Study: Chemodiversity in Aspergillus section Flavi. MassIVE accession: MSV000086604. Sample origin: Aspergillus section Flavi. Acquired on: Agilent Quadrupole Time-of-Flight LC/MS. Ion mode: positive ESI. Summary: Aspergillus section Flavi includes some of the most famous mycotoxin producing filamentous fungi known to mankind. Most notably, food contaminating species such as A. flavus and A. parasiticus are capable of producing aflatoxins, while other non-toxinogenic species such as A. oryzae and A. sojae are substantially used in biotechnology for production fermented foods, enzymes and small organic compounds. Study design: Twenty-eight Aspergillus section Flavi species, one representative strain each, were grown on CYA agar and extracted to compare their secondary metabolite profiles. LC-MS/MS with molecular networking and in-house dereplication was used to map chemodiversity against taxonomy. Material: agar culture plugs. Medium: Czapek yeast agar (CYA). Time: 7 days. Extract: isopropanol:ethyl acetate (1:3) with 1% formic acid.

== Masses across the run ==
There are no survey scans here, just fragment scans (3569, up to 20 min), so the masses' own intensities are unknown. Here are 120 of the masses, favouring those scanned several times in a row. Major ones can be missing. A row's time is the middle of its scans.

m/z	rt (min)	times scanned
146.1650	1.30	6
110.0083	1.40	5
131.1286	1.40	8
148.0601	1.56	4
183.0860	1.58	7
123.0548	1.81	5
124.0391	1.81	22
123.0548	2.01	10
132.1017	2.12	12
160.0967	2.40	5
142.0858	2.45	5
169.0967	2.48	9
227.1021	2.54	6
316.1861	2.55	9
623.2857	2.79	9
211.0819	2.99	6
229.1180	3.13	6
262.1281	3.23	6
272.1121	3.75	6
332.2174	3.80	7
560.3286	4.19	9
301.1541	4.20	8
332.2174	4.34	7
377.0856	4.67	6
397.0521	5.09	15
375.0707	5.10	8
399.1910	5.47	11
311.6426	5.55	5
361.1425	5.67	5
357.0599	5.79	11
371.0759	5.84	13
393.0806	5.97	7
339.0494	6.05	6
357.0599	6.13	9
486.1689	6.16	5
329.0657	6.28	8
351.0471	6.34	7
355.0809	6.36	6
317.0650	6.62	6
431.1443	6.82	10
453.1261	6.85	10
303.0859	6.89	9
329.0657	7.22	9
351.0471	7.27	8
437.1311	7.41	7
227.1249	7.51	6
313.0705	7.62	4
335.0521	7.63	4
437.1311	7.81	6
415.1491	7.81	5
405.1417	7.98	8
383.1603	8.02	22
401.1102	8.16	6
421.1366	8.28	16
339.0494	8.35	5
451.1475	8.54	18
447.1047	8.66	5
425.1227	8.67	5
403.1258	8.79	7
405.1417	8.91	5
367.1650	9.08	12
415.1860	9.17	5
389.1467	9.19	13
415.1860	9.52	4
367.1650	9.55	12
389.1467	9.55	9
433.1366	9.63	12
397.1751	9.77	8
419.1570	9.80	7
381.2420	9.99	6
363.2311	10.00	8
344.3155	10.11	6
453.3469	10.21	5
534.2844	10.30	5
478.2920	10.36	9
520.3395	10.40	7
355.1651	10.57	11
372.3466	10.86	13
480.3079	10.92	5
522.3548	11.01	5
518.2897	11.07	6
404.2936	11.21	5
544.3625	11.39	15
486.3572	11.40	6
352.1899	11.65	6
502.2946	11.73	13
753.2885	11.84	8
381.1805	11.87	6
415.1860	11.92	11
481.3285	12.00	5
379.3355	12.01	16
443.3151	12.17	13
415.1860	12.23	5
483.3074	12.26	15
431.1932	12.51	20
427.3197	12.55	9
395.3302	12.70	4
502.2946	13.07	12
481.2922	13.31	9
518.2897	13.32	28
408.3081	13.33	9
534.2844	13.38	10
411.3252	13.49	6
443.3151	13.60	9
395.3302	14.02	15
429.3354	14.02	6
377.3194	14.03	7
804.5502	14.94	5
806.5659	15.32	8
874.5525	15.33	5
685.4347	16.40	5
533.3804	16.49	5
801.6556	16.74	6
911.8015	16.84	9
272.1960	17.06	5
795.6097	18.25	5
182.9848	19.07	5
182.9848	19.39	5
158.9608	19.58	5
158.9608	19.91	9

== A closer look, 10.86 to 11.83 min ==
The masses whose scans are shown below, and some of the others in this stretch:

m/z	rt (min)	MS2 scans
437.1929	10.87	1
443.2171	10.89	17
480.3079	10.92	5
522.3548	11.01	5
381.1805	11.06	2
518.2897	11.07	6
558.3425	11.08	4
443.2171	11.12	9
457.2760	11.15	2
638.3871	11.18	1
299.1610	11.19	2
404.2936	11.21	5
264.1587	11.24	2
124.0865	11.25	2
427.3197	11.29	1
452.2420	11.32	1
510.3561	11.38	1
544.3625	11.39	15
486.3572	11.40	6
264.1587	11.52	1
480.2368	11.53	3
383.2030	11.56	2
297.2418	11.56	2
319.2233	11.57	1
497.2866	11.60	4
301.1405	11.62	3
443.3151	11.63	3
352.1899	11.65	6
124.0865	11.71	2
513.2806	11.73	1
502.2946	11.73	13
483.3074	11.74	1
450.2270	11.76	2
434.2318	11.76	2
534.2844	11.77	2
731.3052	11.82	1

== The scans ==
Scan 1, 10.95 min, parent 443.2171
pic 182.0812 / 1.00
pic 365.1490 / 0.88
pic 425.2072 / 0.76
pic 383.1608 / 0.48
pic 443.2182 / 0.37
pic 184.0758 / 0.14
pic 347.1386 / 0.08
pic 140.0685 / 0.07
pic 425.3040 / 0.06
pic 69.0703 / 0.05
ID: Composition C24H31N2O6+; not identified further.
Peak formulas, by exact mass:
m/z 443.2182 C24H31N2O6+ precursor
m/z 425.2072 C24H29N2O5+ (H2O lost)
m/z 383.1608 C21H23N2O5+ (C3H8O lost)
m/z 365.1490 C21H21N2O4+
m/z 347.1386 C21H19N2O3+
m/z 184.0758 C12H10NO+
m/z 182.0812 C9H12NO3+
m/z 69.0703 C5H9+

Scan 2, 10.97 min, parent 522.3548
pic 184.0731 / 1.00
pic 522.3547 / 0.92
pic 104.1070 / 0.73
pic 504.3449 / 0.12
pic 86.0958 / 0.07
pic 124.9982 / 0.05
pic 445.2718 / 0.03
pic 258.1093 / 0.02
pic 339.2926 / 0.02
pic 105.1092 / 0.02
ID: [M+H]+ of LPC 18:1, C26H52NO7P (rule-based lipid annotation). Double-bond position and branching are not determined.
Peak formulas, by exact mass:
m/z 522.3547 C26H53NO7P+ precursor
m/z 504.3449 C26H51NO6P+ (H2O lost)
m/z 184.0731 C5H15NO4P+
m/z 104.1070 C5H14NO+
m/z 86.0958 C5H12N+

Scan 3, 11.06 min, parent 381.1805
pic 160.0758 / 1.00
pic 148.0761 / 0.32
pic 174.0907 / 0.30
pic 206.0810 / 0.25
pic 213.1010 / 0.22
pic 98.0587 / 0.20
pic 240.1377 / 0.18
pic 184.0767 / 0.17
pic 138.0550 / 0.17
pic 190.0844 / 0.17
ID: C22H25N2O4+; most likely C22H24N2O4 as [M+H]+. No structure assigned.
Peak formulas, by exact mass:
m/z 240.1377 C16H18NO+ (C6H7NO3 lost)
m/z 213.1010 C13H13N2O+ (C9H12O3 lost)
m/z 206.0810 C11H12NO3+ (C11H13NO lost)
m/z 174.0907 C11H12NO+
m/z 160.0758 C10H10NO+
m/z 148.0761 C9H10NO+
m/z 138.0550 C7H8NO2+

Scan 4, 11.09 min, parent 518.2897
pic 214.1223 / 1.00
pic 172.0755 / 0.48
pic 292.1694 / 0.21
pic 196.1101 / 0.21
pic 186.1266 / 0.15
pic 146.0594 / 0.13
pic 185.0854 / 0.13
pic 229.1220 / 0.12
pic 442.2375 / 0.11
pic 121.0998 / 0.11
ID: Composition C32H40NO5+; not identified further. Class: Naphthopyrans.
Peak formulas, by exact mass:
m/z 442.2375 C29H32NO3+ (C3H8O2 lost)
m/z 292.1694 C20H22NO+
m/z 229.1220 C15H17O2+
m/z 214.1223 C14H16NO+
m/z 186.1266 C13H16N+
m/z 172.0755 C11H10NO+
m/z 146.0594 C9H8NO+

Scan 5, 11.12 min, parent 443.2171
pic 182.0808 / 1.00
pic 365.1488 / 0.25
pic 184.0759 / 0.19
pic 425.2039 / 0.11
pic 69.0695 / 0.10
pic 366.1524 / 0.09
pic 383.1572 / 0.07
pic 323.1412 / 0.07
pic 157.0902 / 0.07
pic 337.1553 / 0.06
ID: Composition C24H31N2O6+; not identified further.
Peak formulas, by exact mass:
m/z 425.2039 C24H29N2O5+ (H2O lost)
m/z 365.1488 C21H21N2O4+
m/z 337.1553 C20H21N2O3+ (C4H10O3 lost)
m/z 184.0759 C12H10NO+
m/z 182.0808 C9H12NO3+
m/z 69.0695 C5H9+

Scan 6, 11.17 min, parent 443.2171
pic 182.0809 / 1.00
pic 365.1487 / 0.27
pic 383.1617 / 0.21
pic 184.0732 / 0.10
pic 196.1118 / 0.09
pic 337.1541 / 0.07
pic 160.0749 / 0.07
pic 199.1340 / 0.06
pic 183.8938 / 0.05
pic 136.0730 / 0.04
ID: Composition C24H31N2O6+; not identified further.
Peak formulas, by exact mass:
m/z 365.1487 C21H21N2O4+
m/z 337.1541 C20H21N2O3+ (C4H10O3 lost)
m/z 196.1118 C14H14N+
m/z 182.0809 C9H12NO3+
m/z 160.0749 C10H10NO+

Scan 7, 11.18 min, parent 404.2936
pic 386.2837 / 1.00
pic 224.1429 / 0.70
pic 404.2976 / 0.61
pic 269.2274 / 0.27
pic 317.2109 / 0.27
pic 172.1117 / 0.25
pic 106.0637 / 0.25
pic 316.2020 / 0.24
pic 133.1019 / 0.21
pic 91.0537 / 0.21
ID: Candidate ion formulas, none certain: C28H38NO+, score 0.90. Top candidate: [M+H]+ of C28H37NO. Under C28H38NO+: fragments: 386.2837 C28H36N+, 224.1429 C16H18N+, 172.1117 C12H14N+, 91.0537 C7H7+. Mass differences fit H2O to 386.2837.

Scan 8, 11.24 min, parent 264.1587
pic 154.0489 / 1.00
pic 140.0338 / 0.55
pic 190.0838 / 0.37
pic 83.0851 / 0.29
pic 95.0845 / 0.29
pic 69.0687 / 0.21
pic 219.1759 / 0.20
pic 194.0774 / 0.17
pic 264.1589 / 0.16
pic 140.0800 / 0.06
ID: C15H22NO3+; most likely C15H21NO3 as [M+H]+. No structure assigned.
Possible structures for C15H21NO3 [M+H]+ (probability):
0.16 Pyridoxatin, C=CC1CC(C)CC(C)C1c1c(O)ccn(O)c1=O
0.84 not listed
Peak formulas, by exact mass:
m/z 264.1589 C15H22NO3+ precursor
m/z 154.0489 C7H8NO3+ (C8H14 lost)
m/z 140.0338 C6H6NO3+ (C9H16 lost)
m/z 95.0845 C7H11+ (C8H11NO3 lost)
m/z 83.0851 C6H11+ (C9H11NO3 lost)
m/z 69.0687 C5H9+ (C10H13NO3 lost)

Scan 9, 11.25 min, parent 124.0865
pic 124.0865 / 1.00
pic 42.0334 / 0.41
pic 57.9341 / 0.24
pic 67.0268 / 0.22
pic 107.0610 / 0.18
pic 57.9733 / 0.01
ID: C6H10N3+; most likely C6H9N3 as [M+H]+. No structure assigned.
Possible structures for C6H9N3 [M+H]+ (probability):
0.34 benzene-1,3,5-triamine, Nc1cc(N)cc(N)c1
0.06 benzene-1,2,4-triamine, Nc1ccc(N)c(N)c1
0.60 not listed
Peak formulas, by exact mass:
m/z 124.0865 C6H10N3+ precursor
m/z 107.0610 C6H7N2+ (NH3 lost)
m/z 42.0334 C2H4N+ (C4H6N2 lost)

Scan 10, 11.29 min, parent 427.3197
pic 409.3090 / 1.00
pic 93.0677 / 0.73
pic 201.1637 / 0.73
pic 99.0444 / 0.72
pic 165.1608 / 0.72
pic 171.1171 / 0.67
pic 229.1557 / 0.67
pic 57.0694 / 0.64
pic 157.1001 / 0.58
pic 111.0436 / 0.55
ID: Composition C28H43O3+; not identified further. Class: Steroids and steroid derivatives.
Peak formulas, by exact mass:
m/z 409.3090 C28H41O2+ (H2O lost)
m/z 201.1637 C15H21+
m/z 171.1171 C13H15+
m/z 157.1001 C12H13+
m/z 111.0436 C6H7O2+
m/z 99.0444 C5H7O2+
m/z 57.0694 C4H9+

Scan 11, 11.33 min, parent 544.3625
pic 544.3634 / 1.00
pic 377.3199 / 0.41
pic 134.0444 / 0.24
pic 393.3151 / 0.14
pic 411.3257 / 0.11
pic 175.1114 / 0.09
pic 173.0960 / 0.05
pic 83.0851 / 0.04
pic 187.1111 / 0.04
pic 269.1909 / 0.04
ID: Tentative composition C32H50NO6+.
Peak formulas, by exact mass:
m/z 544.3634 C32H50NO6+ precursor
m/z 411.3257 C28H43O2+ (C4H7NO4 lost)
m/z 393.3151 C28H41O+ (C4H9NO5 lost)
m/z 377.3199 C28H41+ (C4H9NO6 lost)
m/z 187.1111 C13H15O+
m/z 175.1114 C12H15O+
m/z 173.0960 C12H13O+
m/z 134.0444 C4H8NO4+
m/z 83.0851 C6H11+

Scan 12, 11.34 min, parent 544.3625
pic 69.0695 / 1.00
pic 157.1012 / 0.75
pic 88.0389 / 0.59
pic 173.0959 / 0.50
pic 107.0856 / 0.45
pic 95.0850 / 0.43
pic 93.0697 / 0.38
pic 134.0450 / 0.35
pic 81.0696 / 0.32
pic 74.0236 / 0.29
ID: Composition C32H50NO6+; not identified further.
Peak formulas, by exact mass:
m/z 173.0959 C12H13O+
m/z 157.1012 C12H13+
m/z 134.0450 C4H8NO4+
m/z 107.0856 C8H11+
m/z 95.0850 C7H11+
m/z 93.0697 C7H9+
m/z 88.0389 C3H6NO2+
m/z 81.0696 C6H9+
m/z 74.0236 C2H4NO2+
m/z 69.0695 C5H9+

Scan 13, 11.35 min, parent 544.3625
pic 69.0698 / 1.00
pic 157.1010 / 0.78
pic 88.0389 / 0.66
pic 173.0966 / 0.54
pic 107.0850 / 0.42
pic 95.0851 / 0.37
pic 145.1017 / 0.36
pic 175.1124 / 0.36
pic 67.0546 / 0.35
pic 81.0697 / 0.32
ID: Composition C32H50NO6+; not identified further.
Peak formulas, by exact mass:
m/z 173.0966 C12H13O+
m/z 157.1010 C12H13+
m/z 145.1017 C11H13+
m/z 107.0850 C8H11+
m/z 95.0851 C7H11+
m/z 88.0389 C3H6NO2+
m/z 81.0697 C6H9+
m/z 69.0698 C5H9+
m/z 67.0546 C5H7+

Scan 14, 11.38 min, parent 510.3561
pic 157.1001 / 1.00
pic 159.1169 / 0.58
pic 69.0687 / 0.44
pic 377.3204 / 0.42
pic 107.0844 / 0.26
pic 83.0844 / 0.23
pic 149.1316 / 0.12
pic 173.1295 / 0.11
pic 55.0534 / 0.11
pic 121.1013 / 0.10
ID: Tentative composition C32H48NO4+.
Peak formulas, by exact mass:
m/z 377.3204 C28H41+ (C4H7NO4 lost)
m/z 159.1169 C12H15+
m/z 157.1001 C12H13+
m/z 149.1316 C11H17+
m/z 121.1013 C9H13+
m/z 107.0844 C8H11+
m/z 83.0844 C6H11+
m/z 55.0534 C4H7+

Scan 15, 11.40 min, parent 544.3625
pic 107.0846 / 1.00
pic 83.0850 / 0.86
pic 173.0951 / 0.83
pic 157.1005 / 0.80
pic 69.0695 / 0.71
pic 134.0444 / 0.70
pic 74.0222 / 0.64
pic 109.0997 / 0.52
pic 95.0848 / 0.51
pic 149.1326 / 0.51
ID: Composition C32H50NO6+; not identified further.
Peak formulas, by exact mass:
m/z 173.0951 C12H13O+
m/z 157.1005 C12H13+
m/z 149.1326 C11H17+
m/z 134.0444 C4H8NO4+
m/z 107.0846 C8H11+
m/z 95.0848 C7H11+
m/z 83.0850 C6H11+
m/z 69.0695 C5H9+

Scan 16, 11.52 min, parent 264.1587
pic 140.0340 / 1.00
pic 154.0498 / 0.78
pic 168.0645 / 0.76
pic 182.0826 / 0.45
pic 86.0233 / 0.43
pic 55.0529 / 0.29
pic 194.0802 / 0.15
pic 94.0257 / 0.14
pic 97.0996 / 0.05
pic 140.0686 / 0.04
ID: C15H22NO3+; most likely C15H21NO3 as [M+H]+. No structure assigned.
Possible structures for C15H21NO3 [M+H]+ (probability):
0.38 Pyridoxatin, C=CC1CC(C)CC(C)C1c1c(O)ccn(O)c1=O
0.11 CC1CCC2C(C1)c1c(ccn(O)c1=O)OC2(C)C
0.07 C=C(C)C1CCC(C)CC1c1c(O)ccn(O)c1=O
0.05 CC1CC(C)C2c3c(ccn(O)c3=O)OC(C)C2C1 (in silico)
0.39 not listed
Peak formulas, by exact mass:
m/z 194.0802 C10H12NO3+ (C5H10 lost)
m/z 168.0645 C8H10NO3+ (C7H12 lost)
m/z 154.0498 C7H8NO3+ (C8H14 lost)
m/z 140.0340 C6H6NO3+ (C9H16 lost)
m/z 86.0233 C3H4NO2+ (C12H18O lost)

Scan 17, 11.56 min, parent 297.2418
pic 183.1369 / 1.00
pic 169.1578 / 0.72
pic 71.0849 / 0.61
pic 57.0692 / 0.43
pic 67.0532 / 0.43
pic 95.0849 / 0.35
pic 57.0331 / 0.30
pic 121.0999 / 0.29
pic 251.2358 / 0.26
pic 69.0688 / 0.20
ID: Composition C18H33O3+; not identified further.
Peak formulas, by exact mass:
m/z 251.2358 C17H31O+ (CH2O2 lost)
m/z 183.1369 C11H19O2+ (C7H14O lost)
m/z 169.1578 C11H21O+ (C7H12O2 lost)
m/z 121.0999 C9H13+ (C9H20O3 lost)
m/z 95.0849 C7H11+
m/z 71.0849 C5H11+
m/z 69.0688 C5H9+
m/z 67.0532 C5H7+
m/z 57.0692 C4H9+
m/z 57.0331 C3H5O+

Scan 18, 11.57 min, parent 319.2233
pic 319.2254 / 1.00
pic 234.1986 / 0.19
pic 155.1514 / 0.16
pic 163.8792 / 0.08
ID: Composition C18H32NaO3+; not identified further. This ion alone may not settle the call.

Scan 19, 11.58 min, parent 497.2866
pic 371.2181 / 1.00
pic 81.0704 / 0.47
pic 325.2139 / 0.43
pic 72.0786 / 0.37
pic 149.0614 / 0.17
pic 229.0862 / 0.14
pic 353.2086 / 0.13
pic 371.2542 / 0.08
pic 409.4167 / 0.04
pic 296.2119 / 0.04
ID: Tentative composition C28H42NaO6+.
Peak formulas, by exact mass:
m/z 371.2542 C22H36NaO3+ (C6H6O3 lost)
m/z 371.2181 C21H32NaO4+ (C7H10O2 lost)
m/z 229.0862 C14H13O3+
m/z 81.0704 C6H9+

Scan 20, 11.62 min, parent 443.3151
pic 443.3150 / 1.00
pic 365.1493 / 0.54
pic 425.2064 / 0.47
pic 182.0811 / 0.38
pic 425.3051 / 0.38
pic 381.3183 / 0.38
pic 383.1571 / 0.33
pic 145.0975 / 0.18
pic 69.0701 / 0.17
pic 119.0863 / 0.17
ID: Tentative composition C28H43O4+.

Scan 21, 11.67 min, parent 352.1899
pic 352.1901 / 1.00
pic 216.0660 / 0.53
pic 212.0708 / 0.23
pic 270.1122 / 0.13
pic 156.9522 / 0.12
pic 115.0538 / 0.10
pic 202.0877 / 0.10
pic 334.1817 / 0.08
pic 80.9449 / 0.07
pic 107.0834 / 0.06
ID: Composition C22H26NO3+; not identified further.
Peak formulas, by exact mass:
m/z 352.1901 C22H26NO3+ precursor
m/z 270.1122 C16H16NO3+ (C6H10 lost)
m/z 216.0660 C12H10NO3+ (C10H16 lost)
m/z 212.0708 C13H10NO2+ (C9H16O lost)
m/z 115.0538 C9H7+

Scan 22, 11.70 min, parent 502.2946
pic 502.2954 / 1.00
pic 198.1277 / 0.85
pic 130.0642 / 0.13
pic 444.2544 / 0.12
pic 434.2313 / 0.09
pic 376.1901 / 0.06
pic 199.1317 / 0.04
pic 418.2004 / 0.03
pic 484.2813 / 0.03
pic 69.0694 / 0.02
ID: C32H40NO4+; most likely C32H39NO4 as [M+H]+. No structure assigned. Class: Naphthopyrans.
Possible structures for C32H39NO4 [M+H]+ (probability):
0.17 C=CC(C)(C)c1cccc2[nH]c3c(c12)CC1CCC2(O)C4=CC(=O)C5OC4(CCC2(C)C31C)OC5(C)C
0.04 beta-Aflatrem, C=CC(C)(C)c1ccc2[nH]c3c(c2c1)CC1CCC2(O)C4=CC(=O)C5OC4(CCC2(C)C31C)OC5(C)C
0.79 not listed
Peak formulas, by exact mass:
m/z 502.2954 C32H40NO4+ precursor
m/z 434.2313 C27H32NO4+ (C5H8 lost)
m/z 376.1901 C24H26NO3+ (C8H14O lost)
m/z 198.1277 C14H16N+
m/z 130.0642 C9H8N+

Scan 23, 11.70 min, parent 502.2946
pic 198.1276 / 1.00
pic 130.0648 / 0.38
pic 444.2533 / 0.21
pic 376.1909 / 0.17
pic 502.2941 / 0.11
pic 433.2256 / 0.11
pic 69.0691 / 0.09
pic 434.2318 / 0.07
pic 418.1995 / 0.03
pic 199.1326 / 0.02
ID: C32H40NO4+; most likely C32H39NO4 as [M+H]+. No structure assigned. Class: Naphthopyrans.
Possible structures for C32H39NO4 [M+H]+ (probability):
0.17 C=CC(C)(C)c1cccc2[nH]c3c(c12)CC1CCC2(O)C4=CC(=O)C5OC4(CCC2(C)C31C)OC5(C)C
0.04 beta-Aflatrem, C=CC(C)(C)c1ccc2[nH]c3c(c2c1)CC1CCC2(O)C4=CC(=O)C5OC4(CCC2(C)C31C)OC5(C)C
0.79 not listed
Peak formulas, by exact mass:
m/z 502.2941 C32H40NO4+ precursor
m/z 444.2533 C29H34NO3+ (C3H6O lost)
m/z 434.2318 C27H32NO4+ (C5H8 lost)
m/z 433.2256 C27H31NO4+•
m/z 376.1909 C24H26NO3+ (C8H14O lost)
m/z 198.1276 C14H16N+
m/z 130.0648 C9H8N+
m/z 69.0691 C5H9+

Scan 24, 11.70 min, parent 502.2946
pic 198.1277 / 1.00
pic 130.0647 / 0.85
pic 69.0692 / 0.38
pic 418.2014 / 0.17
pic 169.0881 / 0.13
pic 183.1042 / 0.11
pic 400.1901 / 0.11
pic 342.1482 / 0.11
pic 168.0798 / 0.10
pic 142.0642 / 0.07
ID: C32H39NO4, [M+H]+: C=CC(C)(C)c1cccc2[nH]c3c(c12)CC1CCC2(O)C4=CC(=O)C5OC4(CCC2(C)C31C)OC5(C)C or an isomer (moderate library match). Compound class: Naphthopyrans.
Peak formulas, by exact mass:
m/z 418.2014 C26H28NO4+ (C6H12 lost)
m/z 198.1277 C14H16N+
m/z 183.1042 C13H13N+•
m/z 169.0881 C12H11N+•
m/z 168.0798 C12H10N+
m/z 130.0647 C9H8N+
m/z 69.0692 C5H9+

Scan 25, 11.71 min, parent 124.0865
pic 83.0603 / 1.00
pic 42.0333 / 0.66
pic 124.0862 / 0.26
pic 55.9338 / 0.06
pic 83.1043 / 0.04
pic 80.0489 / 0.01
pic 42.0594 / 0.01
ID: Composition C6H10N3+; not identified further.
Peak formulas, by exact mass:
m/z 124.0862 C6H10N3+ precursor
m/z 83.0603 C4H7N2+ (C2H3N lost)
m/z 42.0333 C2H4N+ (C4H6N2 lost)

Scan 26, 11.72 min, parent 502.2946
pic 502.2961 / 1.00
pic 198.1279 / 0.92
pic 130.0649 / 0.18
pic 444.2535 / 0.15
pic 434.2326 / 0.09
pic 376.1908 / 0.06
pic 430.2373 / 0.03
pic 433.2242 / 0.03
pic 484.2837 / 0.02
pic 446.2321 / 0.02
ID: C32H40NO4+; most likely C32H39NO4 as [M+H]+. No structure assigned. Class: Naphthopyrans.
Possible structures for C32H39NO4 [M+H]+ (probability):
0.17 C=CC(C)(C)c1cccc2[nH]c3c(c12)CC1CCC2(O)C4=CC(=O)C5OC4(CCC2(C)C31C)OC5(C)C
0.04 beta-Aflatrem, C=CC(C)(C)c1ccc2[nH]c3c(c2c1)CC1CCC2(O)C4=CC(=O)C5OC4(CCC2(C)C31C)OC5(C)C
0.79 not listed
Peak formulas, by exact mass:
m/z 502.2961 C32H40NO4+ precursor
m/z 444.2535 C29H34NO3+ (C3H6O lost)
m/z 434.2326 C27H32NO4+ (C5H8 lost)
m/z 376.1908 C24H26NO3+ (C8H14O lost)
m/z 198.1279 C14H16N+
m/z 130.0649 C9H8N+

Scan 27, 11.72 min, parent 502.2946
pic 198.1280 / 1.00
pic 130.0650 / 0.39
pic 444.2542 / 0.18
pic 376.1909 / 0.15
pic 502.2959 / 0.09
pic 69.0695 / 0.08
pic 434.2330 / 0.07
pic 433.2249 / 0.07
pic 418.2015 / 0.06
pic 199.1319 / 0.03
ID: C32H40NO4+; most likely C32H39NO4 as [M+H]+. No structure assigned. Class: Naphthopyrans.
Possible structures for C32H39NO4 [M+H]+ (probability):
0.17 C=CC(C)(C)c1cccc2[nH]c3c(c12)CC1CCC2(O)C4=CC(=O)C5OC4(CCC2(C)C31C)OC5(C)C
0.04 beta-Aflatrem, C=CC(C)(C)c1ccc2[nH]c3c(c2c1)CC1CCC2(O)C4=CC(=O)C5OC4(CCC2(C)C31C)OC5(C)C
0.79 not listed
Peak formulas, by exact mass:
m/z 502.2959 C32H40NO4+ precursor
m/z 444.2542 C29H34NO3+ (C3H6O lost)
m/z 434.2330 C27H32NO4+ (C5H8 lost)
m/z 418.2015 C26H28NO4+ (C6H12 lost)
m/z 376.1909 C24H26NO3+ (C8H14O lost)
m/z 198.1280 C14H16N+
m/z 130.0650 C9H8N+
m/z 69.0695 C5H9+

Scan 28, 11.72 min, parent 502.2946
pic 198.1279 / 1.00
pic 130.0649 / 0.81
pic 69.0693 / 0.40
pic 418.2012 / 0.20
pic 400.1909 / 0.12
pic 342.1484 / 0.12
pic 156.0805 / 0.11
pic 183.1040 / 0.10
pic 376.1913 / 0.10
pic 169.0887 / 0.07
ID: Level 3: C32H39NO4 | [M+H]+ | C=CC(C)(C)c1cccc2[nH]c3c(c12)CC1CCC2(O)C4=CC(=O)C5OC4(CCC2(C)C31C)OC5(C)C or isomer. Compound class: Organoheterocyclic compounds > Naphthopyrans.
Peak formulas, by exact mass:
m/z 418.2012 C26H28NO4+ (C6H12 lost)
m/z 376.1913 C24H26NO3+ (C8H14O lost)
m/z 198.1279 C14H16N+
m/z 183.1040 C13H13N+•
m/z 156.0805 C11H10N+
m/z 130.0649 C9H8N+
m/z 69.0693 C5H9+

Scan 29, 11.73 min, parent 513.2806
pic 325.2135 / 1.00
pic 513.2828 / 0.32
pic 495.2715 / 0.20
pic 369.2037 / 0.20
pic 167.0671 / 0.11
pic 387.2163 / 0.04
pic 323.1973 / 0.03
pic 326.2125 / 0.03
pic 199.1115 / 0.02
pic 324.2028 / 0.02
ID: C28H42NaO7+; most likely C28H42O7 as [M+Na]+. No structure assigned. Class: Prenol lipids.
Peak formulas, by exact mass:
m/z 513.2828 C28H42NaO7+ precursor
m/z 495.2715 C28H40NaO6+ (H2O lost)
m/z 325.2135 C20H30NaO2+ (C8H12O5 lost)
m/z 167.0671 C7H12NaO3+

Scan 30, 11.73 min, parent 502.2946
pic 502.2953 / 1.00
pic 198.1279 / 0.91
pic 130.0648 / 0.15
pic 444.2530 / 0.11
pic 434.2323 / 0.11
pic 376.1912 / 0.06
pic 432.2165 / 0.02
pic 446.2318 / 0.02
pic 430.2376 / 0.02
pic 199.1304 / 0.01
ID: C32H40NO4+; most likely C32H39NO4 as [M+H]+. No structure assigned. Class: Naphthopyrans.
Possible structures for C32H39NO4 [M+H]+ (probability):
0.17 C=CC(C)(C)c1cccc2[nH]c3c(c12)CC1CCC2(O)C4=CC(=O)C5OC4(CCC2(C)C31C)OC5(C)C
0.04 beta-Aflatrem, C=CC(C)(C)c1ccc2[nH]c3c(c2c1)CC1CCC2(O)C4=CC(=O)C5OC4(CCC2(C)C31C)OC5(C)C
0.79 not listed
Peak formulas, by exact mass:
m/z 502.2953 C32H40NO4+ precursor
m/z 444.2530 C29H34NO3+ (C3H6O lost)
m/z 434.2323 C27H32NO4+ (C5H8 lost)
m/z 376.1912 C24H26NO3+ (C8H14O lost)
m/z 198.1279 C14H16N+
m/z 130.0648 C9H8N+

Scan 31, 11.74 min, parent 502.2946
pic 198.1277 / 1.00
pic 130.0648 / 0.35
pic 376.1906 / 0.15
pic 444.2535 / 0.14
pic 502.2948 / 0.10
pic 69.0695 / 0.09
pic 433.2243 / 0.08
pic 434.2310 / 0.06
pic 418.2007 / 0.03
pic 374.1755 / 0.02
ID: C32H40NO4+; most likely C32H39NO4 as [M+H]+. No structure assigned. Class: Naphthopyrans.
Possible structures for C32H39NO4 [M+H]+ (probability):
0.17 C=CC(C)(C)c1cccc2[nH]c3c(c12)CC1CCC2(O)C4=CC(=O)C5OC4(CCC2(C)C31C)OC5(C)C
0.04 beta-Aflatrem, C=CC(C)(C)c1ccc2[nH]c3c(c2c1)CC1CCC2(O)C4=CC(=O)C5OC4(CCC2(C)C31C)OC5(C)C
0.79 not listed
Peak formulas, by exact mass:
m/z 502.2948 C32H40NO4+ precursor
m/z 444.2535 C29H34NO3+ (C3H6O lost)
m/z 434.2310 C27H32NO4+ (C5H8 lost)
m/z 376.1906 C24H26NO3+ (C8H14O lost)
m/z 198.1277 C14H16N+
m/z 130.0648 C9H8N+
m/z 69.0695 C5H9+

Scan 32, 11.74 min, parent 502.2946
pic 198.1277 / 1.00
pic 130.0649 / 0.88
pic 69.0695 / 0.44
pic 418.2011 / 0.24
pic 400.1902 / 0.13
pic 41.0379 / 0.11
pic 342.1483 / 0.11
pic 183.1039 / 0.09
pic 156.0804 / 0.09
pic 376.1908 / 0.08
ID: Level 3: C32H39NO4 | [M+H]+ | C=CC(C)(C)c1cccc2[nH]c3c(c12)CC1CCC2(O)C4=CC(=O)C5OC4(CCC2(C)C31C)OC5(C)C or isomer. Compound class: Naphthopyrans.
Peak formulas, by exact mass:
m/z 418.2011 C26H28NO4+ (C6H12 lost)
m/z 376.1908 C24H26NO3+ (C8H14O lost)
m/z 198.1277 C14H16N+
m/z 156.0804 C11H10N+
m/z 130.0649 C9H8N+
m/z 69.0695 C5H9+
m/z 41.0379 C3H5+

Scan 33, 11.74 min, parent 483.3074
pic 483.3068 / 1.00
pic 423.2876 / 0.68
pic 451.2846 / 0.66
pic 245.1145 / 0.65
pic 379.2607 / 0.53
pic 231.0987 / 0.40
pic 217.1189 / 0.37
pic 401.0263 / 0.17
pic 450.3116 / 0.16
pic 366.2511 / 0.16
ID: Mass differences fit C2H4O2 to 423.2876.

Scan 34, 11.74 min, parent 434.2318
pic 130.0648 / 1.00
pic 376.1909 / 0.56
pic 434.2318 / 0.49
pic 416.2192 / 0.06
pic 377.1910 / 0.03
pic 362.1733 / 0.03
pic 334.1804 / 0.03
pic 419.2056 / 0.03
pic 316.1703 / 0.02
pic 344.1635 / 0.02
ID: C27H32NO4+; most likely C27H31NO4 as [M+H]+. No structure assigned. Class: Naphthopyrans.
Possible structures for C27H31NO4 [M+H]+ (probability):
0.24 CC1(C)OC23CCC4(C)C(O)(CCC5Cc6c([nH]c7ccccc67)C54C)C2=CC(=O)C1O3
0.09 CC1(C)OC23CCC4(C)C(=C2CC(=O)C1O3)C(O)CC1Cc2c([nH]c3ccccc23)C14C
0.07 CC1(C)OC23CCC4(C)C(CCC5(O)Cc6c([nH]c7ccccc67)C54C)C2=CC(=O)C1O3 (in silico)
0.60 not listed
Peak formulas, by exact mass:
m/z 434.2318 C27H32NO4+ precursor
m/z 416.2192 C27H30NO3+ (H2O lost)
m/z 376.1909 C24H26NO3+ (C3H6O lost)
m/z 130.0648 C9H8N+

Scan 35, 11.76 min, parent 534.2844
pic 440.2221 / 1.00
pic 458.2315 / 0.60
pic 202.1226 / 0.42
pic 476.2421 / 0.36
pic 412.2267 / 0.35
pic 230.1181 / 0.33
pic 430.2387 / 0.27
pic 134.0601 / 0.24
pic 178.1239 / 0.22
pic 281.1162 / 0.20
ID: C32H40NO6+; most likely C32H39NO6 as [M+H]+. No structure assigned.
Possible structures for C32H39NO6 [M+H]+ (probability):
0.11 C=CC(C)(C)c1ccc2c(c1)NC(=O)C1(C)C(CCC3(O)C4=CC(=O)C5OC4(CCC31C)OC5(C)C)CC2=O (in silico)
0.03 C=CC(C)(C)c1ccc2c(c1)NC(=O)C1(C)C(CCC3(O)C4=CC(=O)C(C(C)(C)O)OC4=CCC31C)CC2=O (in silico)
0.86 not listed
Peak formulas, by exact mass:
m/z 476.2421 C29H34NO5+ (C3H6O lost)
m/z 458.2315 C29H32NO4+ (C3H8O2 lost)
m/z 440.2221 C29H30NO3+
m/z 412.2267 C28H30NO2+ (C4H10O4 lost)
m/z 281.1162 C18H17O3+
m/z 202.1226 C13H16NO+
m/z 134.0601 C8H8NO+

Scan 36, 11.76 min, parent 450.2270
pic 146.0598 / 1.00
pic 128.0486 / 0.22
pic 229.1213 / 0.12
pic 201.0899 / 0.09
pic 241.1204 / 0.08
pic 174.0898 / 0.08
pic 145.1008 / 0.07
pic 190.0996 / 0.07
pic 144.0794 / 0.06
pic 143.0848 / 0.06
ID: Tentative composition C27H32NO5+.
Peak formulas, by exact mass:
m/z 229.1213 C15H17O2+
m/z 201.0899 C13H13O2+
m/z 146.0598 C9H8NO+
m/z 145.1008 C11H13+
m/z 144.0794 C10H10N+
m/z 143.0848 C11H11+
m/z 128.0486 C9H6N+

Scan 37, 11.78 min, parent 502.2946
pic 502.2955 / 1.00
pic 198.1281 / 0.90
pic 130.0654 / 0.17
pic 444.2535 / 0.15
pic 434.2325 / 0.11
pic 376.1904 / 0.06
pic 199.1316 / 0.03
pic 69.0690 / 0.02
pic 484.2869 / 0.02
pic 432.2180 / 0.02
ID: C32H40NO4+; most likely C32H39NO4 as [M+H]+. No structure assigned. Class: Naphthopyrans.
Possible structures for C32H39NO4 [M+H]+ (probability):
0.17 C=CC(C)(C)c1cccc2[nH]c3c(c12)CC1CCC2(O)C4=CC(=O)C5OC4(CCC2(C)C31C)OC5(C)C
0.04 beta-Aflatrem, C=CC(C)(C)c1ccc2[nH]c3c(c2c1)CC1CCC2(O)C4=CC(=O)C5OC4(CCC2(C)C31C)OC5(C)C
0.79 not listed
Peak formulas, by exact mass:
m/z 502.2955 C32H40NO4+ precursor
m/z 444.2535 C29H34NO3+ (C3H6O lost)
m/z 434.2325 C27H32NO4+ (C5H8 lost)
m/z 376.1904 C24H26NO3+ (C8H14O lost)
m/z 198.1281 C14H16N+
m/z 130.0654 C9H8N+

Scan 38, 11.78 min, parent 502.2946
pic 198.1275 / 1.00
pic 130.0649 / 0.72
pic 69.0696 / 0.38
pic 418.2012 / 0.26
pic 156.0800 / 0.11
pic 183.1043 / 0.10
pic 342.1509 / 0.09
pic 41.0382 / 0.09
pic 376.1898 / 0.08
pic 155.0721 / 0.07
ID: Level 3: C32H39NO4 | [M+H]+ | C=CC(C)(C)c1cccc2[nH]c3c(c12)CC1CCC2(O)C4=CC(=O)C5OC4(CCC2(C)C31C)OC5(C)C or isomer. Compound class: Organoheterocyclic compounds / Naphthopyrans.
Peak formulas, by exact mass:
m/z 418.2012 C26H28NO4+ (C6H12 lost)
m/z 376.1898 C24H26NO3+ (C8H14O lost)
m/z 198.1275 C14H16N+
m/z 183.1043 C13H13N+•
m/z 156.0800 C11H10N+
m/z 130.0649 C9H8N+
m/z 69.0696 C5H9+
m/z 41.0382 C3H5+

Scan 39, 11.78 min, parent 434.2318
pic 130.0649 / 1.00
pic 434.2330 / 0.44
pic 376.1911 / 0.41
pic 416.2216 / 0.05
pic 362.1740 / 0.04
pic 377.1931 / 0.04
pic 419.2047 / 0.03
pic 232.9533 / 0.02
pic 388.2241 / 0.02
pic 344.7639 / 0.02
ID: C27H32NO4+; most likely C27H31NO4 as [M+H]+. No structure assigned. Class: Naphthopyrans.
Possible structures for C27H31NO4 [M+H]+ (probability):
0.24 CC1(C)OC23CCC4(C)C(O)(CCC5Cc6c([nH]c7ccccc67)C54C)C2=CC(=O)C1O3
0.09 CC1(C)OC23CCC4(C)C(=C2CC(=O)C1O3)C(O)CC1Cc2c([nH]c3ccccc23)C14C
0.07 CC1(C)OC23CCC4(C)C(CCC5(O)Cc6c([nH]c7ccccc67)C54C)C2=CC(=O)C1O3 (in silico)
0.60 not listed
Peak formulas, by exact mass:
m/z 434.2330 C27H32NO4+ precursor
m/z 416.2216 C27H30NO3+ (H2O lost)
m/z 376.1911 C24H26NO3+ (C3H6O lost)
m/z 362.1740 C23H24NO3+ (C4H8O lost)
m/z 130.0649 C9H8N+

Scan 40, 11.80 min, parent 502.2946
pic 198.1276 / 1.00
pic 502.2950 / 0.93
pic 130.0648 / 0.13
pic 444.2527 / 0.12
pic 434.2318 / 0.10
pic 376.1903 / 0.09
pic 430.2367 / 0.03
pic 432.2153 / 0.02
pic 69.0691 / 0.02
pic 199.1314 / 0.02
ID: C32H40NO4+; most likely C32H39NO4 as [M+H]+. No structure assigned. Class: Naphthopyrans.
Possible structures for C32H39NO4 [M+H]+ (probability):
0.17 C=CC(C)(C)c1cccc2[nH]c3c(c12)CC1CCC2(O)C4=CC(=O)C5OC4(CCC2(C)C31C)OC5(C)C
0.04 beta-Aflatrem, C=CC(C)(C)c1ccc2[nH]c3c(c2c1)CC1CCC2(O)C4=CC(=O)C5OC4(CCC2(C)C31C)OC5(C)C
0.79 not listed
Peak formulas, by exact mass:
m/z 502.2950 C32H40NO4+ precursor
m/z 444.2527 C29H34NO3+ (C3H6O lost)
m/z 434.2318 C27H32NO4+ (C5H8 lost)
m/z 376.1903 C24H26NO3+ (C8H14O lost)
m/z 198.1276 C14H16N+
m/z 130.0648 C9H8N+

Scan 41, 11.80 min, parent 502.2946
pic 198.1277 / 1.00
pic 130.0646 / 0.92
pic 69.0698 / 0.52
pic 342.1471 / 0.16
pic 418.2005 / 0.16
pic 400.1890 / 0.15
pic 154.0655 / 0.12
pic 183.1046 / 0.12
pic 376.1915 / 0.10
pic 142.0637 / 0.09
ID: C32H39NO4, [M+H]+: CC12CCC34OC(C(=O)C=C3C1(O)CCC1Cc3c([nH]c5cccc(C(C)(C)C=C)c35)C12C)C(C)(C)O4 or an isomer (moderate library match). (Naphthopyrans).
Peak formulas, by exact mass:
m/z 418.2005 C26H28NO4+ (C6H12 lost)
m/z 376.1915 C24H26NO3+ (C8H14O lost)
m/z 198.1277 C14H16N+
m/z 183.1046 C13H13N+•
m/z 154.0655 C11H8N+
m/z 130.0646 C9H8N+
m/z 69.0698 C5H9+

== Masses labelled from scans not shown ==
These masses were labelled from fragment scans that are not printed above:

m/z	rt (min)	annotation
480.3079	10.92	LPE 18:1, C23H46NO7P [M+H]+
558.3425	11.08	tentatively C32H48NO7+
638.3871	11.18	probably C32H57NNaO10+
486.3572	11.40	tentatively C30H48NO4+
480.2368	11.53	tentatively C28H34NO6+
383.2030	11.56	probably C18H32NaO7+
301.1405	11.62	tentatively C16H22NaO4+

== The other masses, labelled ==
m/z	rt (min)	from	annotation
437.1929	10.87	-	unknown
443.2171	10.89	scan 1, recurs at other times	C24H31N2O6+ (perhaps background, or a peak's tail)
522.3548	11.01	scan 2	LPC 18:1, C26H52NO7P [M+H]+
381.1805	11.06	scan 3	probably C22H24N2O4 [M+H]+
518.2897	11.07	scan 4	C32H40NO5+
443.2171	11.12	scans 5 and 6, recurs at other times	C24H31N2O6+ (perhaps background, or a peak's tail)
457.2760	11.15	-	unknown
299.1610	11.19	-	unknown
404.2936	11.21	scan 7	unknown
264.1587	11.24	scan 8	probably C15H21NO3 [M+H]+
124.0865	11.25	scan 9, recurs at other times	probably C6H9N3 [M+H]+ (perhaps background, or a peak's tail)
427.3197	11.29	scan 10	C28H43O3+
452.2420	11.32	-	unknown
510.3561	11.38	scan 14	tentatively C32H48NO4+
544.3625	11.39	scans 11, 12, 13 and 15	tentatively C32H50NO6+
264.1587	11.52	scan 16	probably C15H21NO3 [M+H]+
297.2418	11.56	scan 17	C18H33O3+
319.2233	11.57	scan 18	probably C18H32NaO3+
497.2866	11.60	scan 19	tentatively C28H42NaO6+
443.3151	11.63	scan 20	tentatively C28H43O4+
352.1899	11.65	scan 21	C22H26NO3+
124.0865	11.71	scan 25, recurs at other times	C6H10N3+ (perhaps background, or a peak's tail)
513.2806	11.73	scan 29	probably C28H42O7 [M+Na]+
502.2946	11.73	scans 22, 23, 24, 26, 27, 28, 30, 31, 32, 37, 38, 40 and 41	tentatively C=CC(C)(C)c1cccc2[nH]c3c(c12)CC1CCC2(O)C4=CC(=O)C5OC4(CCC2(C)C31C)OC5(C)C or an isomer, C32H39NO4 [M+H]+
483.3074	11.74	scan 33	unknown
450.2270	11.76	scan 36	tentatively C27H32NO5+
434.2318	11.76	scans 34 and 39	probably C27H31NO4 [M+H]+
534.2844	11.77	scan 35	probably C32H39NO6 [M+H]+
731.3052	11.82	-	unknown